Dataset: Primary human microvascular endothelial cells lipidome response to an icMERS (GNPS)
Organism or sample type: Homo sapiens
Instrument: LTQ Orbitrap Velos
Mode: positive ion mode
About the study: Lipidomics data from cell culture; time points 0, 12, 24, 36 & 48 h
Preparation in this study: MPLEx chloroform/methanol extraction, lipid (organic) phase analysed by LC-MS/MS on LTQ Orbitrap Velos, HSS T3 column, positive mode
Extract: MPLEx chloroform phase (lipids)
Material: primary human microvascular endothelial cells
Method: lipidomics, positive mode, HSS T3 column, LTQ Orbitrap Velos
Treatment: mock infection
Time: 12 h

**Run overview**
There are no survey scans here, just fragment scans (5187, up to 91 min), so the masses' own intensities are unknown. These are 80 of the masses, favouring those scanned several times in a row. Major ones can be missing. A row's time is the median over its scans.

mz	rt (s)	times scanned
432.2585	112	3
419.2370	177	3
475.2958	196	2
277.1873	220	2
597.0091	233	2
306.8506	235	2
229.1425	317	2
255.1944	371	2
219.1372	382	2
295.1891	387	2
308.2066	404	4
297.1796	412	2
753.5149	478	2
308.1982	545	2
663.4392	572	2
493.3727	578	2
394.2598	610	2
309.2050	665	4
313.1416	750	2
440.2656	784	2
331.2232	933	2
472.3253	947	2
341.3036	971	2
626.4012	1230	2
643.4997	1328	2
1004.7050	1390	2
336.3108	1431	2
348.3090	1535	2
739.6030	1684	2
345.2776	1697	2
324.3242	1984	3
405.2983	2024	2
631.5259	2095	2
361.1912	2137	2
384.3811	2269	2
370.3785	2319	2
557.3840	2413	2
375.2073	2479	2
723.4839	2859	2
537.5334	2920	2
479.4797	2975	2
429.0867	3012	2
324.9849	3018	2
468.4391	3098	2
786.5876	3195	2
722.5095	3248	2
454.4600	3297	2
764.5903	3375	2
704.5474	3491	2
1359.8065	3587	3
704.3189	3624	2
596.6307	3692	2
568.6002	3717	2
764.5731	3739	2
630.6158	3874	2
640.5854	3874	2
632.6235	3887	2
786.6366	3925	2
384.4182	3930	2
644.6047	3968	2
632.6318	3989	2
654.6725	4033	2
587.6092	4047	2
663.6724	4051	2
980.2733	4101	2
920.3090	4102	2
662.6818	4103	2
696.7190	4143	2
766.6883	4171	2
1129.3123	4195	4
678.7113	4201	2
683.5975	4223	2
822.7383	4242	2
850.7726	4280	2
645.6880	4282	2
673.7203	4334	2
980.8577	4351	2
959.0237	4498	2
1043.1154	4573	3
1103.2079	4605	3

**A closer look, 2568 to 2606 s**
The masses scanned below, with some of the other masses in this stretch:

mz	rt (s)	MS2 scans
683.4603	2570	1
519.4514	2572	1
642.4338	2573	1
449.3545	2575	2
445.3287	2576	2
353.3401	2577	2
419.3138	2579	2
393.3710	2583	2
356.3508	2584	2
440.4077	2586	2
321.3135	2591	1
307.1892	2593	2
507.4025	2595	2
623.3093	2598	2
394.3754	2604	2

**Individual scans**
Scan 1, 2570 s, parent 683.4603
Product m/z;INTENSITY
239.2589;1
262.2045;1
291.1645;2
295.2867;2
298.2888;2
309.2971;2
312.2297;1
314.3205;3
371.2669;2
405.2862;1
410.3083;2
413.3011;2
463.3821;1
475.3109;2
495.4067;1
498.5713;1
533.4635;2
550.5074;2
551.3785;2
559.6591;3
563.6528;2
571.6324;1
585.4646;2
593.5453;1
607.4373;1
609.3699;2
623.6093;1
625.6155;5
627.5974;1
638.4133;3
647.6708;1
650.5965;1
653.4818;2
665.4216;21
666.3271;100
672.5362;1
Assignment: Ion formula C40H63N2O7+; adduct and structure open. Another ion of the same compound would help confirm this. Much of the strong signal is not assigned to this ion.

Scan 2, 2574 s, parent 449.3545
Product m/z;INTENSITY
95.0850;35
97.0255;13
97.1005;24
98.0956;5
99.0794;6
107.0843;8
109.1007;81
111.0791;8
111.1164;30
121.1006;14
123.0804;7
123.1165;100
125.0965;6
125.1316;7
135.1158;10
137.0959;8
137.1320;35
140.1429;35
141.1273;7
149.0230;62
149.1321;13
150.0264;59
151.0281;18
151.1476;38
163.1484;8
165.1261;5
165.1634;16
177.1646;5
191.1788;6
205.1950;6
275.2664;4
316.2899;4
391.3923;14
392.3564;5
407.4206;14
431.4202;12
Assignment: By mass alone: 165.1634 C12H21+, 163.1484 C12H19+, 151.1476 C11H19+, 149.1321 C11H17+, 141.1273 C9H17O+, 140.1429 C9H18N+, 137.1320 C10H17+, 137.0959 C9H13O+, 135.1158 C10H15+, 125.1316 C9H17+, 123.1165 C9H15+, 123.0804 C8H11O+, 121.1006 C9H13+, 111.1164 C8H15+, 109.1007 C8H13+, 98.0956 C6H12N+, 97.1005 C7H13+, 95.0850 C7H11+. Formula: undetermined. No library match.

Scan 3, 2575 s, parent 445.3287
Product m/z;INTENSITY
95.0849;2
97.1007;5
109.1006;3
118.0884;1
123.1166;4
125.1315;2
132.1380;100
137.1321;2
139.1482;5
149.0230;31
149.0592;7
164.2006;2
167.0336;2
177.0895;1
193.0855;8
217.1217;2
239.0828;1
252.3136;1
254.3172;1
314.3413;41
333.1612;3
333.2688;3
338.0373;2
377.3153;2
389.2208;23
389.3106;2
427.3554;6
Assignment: By mass alone: 132.1380 C7H18NO+, 97.1007 C7H13+. Formula: undetermined. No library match.

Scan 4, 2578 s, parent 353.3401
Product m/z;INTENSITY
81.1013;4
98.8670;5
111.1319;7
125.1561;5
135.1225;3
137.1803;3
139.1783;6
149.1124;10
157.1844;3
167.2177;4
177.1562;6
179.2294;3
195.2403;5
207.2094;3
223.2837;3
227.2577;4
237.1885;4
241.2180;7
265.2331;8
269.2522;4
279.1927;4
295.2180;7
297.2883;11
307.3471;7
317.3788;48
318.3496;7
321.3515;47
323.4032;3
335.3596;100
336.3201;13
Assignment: Ion formula C23H45O2+; adduct and structure open. This scan alone may not settle the call.

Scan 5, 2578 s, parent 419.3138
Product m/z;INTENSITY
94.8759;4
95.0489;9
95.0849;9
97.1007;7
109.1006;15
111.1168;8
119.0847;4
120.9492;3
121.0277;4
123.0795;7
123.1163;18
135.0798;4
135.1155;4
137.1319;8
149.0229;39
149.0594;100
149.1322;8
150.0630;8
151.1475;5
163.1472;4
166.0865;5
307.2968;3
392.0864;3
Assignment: Ion C26H43O4+, likely [M+H]+ of C26H42O4; structure open. Confidence 0.89.
Assigned peaks:
151.1475 = C11H19+
149.1322 = C11H17+
149.0594 = C9H9O2+
149.0229 = C8H5O3+
137.1319 = C10H17+
135.1155 = C10H15+
135.0798 = C9H11O+
123.1163 = C9H15+
123.0795 = C8H11O+
121.0277 = C7H5O2+
111.1168 = C8H15+
109.1006 = C8H13+
97.1007 = C7H13+
95.0849 = C7H11+
95.0489 = C6H7O+

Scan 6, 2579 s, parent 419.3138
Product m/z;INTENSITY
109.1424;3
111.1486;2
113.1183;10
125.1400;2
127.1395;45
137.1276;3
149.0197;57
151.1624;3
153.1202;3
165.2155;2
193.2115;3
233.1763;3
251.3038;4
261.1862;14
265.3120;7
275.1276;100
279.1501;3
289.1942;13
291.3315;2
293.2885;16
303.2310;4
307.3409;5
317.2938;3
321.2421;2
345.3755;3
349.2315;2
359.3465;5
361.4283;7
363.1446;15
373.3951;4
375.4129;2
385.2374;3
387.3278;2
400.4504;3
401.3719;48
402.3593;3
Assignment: Ion formula C26H43O4+; adduct and structure open. This scan alone may not settle the call.

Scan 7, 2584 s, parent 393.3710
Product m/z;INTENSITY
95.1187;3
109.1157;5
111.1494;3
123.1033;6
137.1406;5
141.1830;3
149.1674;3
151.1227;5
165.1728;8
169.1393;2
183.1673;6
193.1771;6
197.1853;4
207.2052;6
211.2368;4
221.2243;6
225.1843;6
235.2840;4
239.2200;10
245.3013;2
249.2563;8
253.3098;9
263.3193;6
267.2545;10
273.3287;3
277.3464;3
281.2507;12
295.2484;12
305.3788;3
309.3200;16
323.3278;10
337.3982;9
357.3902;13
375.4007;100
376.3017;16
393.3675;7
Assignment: Tentative composition C26H49O2+. This scan alone may not settle the call. Much of the strong signal is not assigned to this ion.

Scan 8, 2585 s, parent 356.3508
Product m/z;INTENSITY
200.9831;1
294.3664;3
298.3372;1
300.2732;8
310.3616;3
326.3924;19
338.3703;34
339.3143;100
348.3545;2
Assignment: Tentative composition C22H46NO2+.

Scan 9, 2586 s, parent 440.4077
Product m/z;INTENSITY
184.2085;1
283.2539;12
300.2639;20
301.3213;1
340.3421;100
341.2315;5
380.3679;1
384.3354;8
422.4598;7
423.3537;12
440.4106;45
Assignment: Tentative composition C27H54NO3+. This scan alone may not settle the call. Much of the strong signal is not assigned to this ion.

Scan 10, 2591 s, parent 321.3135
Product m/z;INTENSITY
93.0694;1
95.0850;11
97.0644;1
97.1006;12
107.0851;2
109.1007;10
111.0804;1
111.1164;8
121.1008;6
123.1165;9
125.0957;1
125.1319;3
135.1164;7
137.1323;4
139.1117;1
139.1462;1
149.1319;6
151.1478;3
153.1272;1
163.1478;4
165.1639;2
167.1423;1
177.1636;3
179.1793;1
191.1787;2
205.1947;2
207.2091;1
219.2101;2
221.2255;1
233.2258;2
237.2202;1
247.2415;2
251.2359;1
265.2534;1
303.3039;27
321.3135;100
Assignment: Ion formula C22H41O+; adduct and structure open. Confidence 1.00. Likely class: Fatty Acyls.
Assigned peaks:
321.3135 = C22H41O+ (precursor)
303.3039 = C22H39+ loss of H2O
247.2415 = C18H31+ loss of C4H10O
233.2258 = C17H29+ loss of C5H12O
219.2101 = C16H27+
205.1947 = C15H25+
191.1787 = C14H23+
179.1793 = C13H23+
177.1636 = C13H21+
165.1639 = C12H21+
163.1478 = C12H19+
153.1272 = C10H17O+
151.1478 = C11H19+
149.1319 = C11H17+
137.1323 = C10H17+
135.1164 = C10H15+
125.1319 = C9H17+
123.1165 = C9H15+
121.1008 = C9H13+
111.1164 = C8H15+
111.0804 = C7H11O+
109.1007 = C8H13+
107.0851 = C8H11+
97.1006 = C7H13+
97.0644 = C6H9O+
95.0850 = C7H11+
93.0694 = C7H9+

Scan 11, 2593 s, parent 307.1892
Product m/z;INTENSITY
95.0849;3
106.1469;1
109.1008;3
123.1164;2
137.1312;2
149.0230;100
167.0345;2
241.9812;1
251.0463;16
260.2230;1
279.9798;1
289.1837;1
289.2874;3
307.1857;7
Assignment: Ion C18H27O4+, likely [M+H]+ of C18H26O4; structure open. Confidence 0.99. Likely class: Benzene and substituted derivatives.
Assigned peaks:
149.0230 = C8H5O3+

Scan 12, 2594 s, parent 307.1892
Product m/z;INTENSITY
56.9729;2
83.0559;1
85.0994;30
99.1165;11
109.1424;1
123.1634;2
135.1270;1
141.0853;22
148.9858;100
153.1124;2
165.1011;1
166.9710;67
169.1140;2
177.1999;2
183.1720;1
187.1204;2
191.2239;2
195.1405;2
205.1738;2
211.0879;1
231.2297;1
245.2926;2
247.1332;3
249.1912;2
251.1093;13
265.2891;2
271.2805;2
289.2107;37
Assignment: Ion formula C18H27O4+; adduct and structure open. This scan alone may not settle the call. Much of the strong signal is not assigned to this ion.

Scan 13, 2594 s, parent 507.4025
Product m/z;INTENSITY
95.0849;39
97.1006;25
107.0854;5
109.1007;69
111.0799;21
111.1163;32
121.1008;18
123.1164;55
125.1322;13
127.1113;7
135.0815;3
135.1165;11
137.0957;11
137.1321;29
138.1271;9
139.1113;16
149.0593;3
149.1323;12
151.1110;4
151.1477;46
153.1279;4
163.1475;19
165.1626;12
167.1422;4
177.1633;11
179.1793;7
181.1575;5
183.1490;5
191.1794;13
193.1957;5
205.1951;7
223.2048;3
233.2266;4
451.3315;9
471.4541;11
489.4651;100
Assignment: By mass alone: 165.1626 C12H21+, 163.1475 C12H19+, 151.1477 C11H19+, 149.1323 C11H17+, 139.1113 C9H15O+, 138.1271 C9H16N+, 137.1321 C10H17+, 137.0957 C9H13O+, 135.1165 C10H15+, 127.1113 C8H15O+, 125.1322 C9H17+, 123.1164 C9H15+, 121.1008 C9H13+, 111.1163 C8H15+, 109.1007 C8H13+, 107.0854 C8H11+, 97.1006 C7H13+, 95.0849 C7H11+. Formula: undetermined. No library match.

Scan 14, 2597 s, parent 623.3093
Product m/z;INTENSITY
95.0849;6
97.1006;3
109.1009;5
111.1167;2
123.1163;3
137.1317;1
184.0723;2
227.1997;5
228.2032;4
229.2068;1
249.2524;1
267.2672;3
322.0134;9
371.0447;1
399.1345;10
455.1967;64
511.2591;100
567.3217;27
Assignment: By mass alone: 109.1009 C8H13+, 95.0849 C7H11+. Formula: undetermined. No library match.

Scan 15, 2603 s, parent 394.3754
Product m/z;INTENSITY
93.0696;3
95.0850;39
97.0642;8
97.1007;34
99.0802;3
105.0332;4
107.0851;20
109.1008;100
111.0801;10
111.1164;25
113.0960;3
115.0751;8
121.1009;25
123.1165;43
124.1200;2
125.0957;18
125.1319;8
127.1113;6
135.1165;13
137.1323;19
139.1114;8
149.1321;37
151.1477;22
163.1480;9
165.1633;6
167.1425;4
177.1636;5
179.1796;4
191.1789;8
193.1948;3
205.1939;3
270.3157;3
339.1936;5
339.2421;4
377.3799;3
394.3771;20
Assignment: By mass alone: 165.1633 C12H21+, 163.1480 C12H19+, 151.1477 C11H19+, 149.1321 C11H17+, 139.1114 C9H15O+, 137.1323 C10H17+, 135.1165 C10H15+, 127.1113 C8H15O+, 125.1319 C9H17+, 125.0957 C8H13O+, 123.1165 C9H15+, 121.1009 C9H13+, 115.0751 C6H11O2+, 111.1164 C8H15+, 111.0801 C7H11O+, 109.1008 C8H13+, 107.0851 C8H11+, 97.1007 C7H13+, 95.0850 C7H11+. Formula: undetermined. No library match.

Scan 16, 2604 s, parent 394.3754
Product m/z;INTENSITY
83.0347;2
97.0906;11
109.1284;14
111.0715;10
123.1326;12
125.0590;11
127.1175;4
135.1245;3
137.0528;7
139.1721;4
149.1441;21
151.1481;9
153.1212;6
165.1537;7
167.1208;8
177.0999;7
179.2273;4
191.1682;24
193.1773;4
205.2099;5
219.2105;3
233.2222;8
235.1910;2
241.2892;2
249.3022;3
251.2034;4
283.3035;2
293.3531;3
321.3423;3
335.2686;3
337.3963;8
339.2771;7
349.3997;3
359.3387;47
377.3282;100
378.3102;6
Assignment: Neutral losses: H2O + NH3 to 359.3387. By mass alone: 151.1481 C11H19+. Formula: undetermined. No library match.

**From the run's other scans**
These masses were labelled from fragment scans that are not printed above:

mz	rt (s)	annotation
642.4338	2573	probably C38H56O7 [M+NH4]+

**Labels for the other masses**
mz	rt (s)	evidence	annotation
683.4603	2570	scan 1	probably C40H63N2O7+ (the spectrum may be mixed)
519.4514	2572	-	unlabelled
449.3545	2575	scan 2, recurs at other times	unlabelled (perhaps background, or a peak's tail)
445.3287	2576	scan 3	unlabelled
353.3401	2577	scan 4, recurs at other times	probably C23H45O2+ (perhaps background, or a peak's tail)
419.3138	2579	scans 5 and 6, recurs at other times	probably C26H42O4 [M+H]+ (perhaps background, or a peak's tail)
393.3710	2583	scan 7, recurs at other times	tentatively C26H49O2+ (the spectrum may be mixed) (perhaps background, or a peak's tail)
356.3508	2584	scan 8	tentatively C22H46NO2+
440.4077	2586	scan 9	tentatively C27H54NO3+ (the spectrum may be mixed)
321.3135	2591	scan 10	C22H41O+
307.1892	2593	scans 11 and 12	probably C18H26O4 [M+H]+
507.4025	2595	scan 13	unlabelled
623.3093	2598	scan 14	unlabelled
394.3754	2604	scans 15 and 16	unlabelled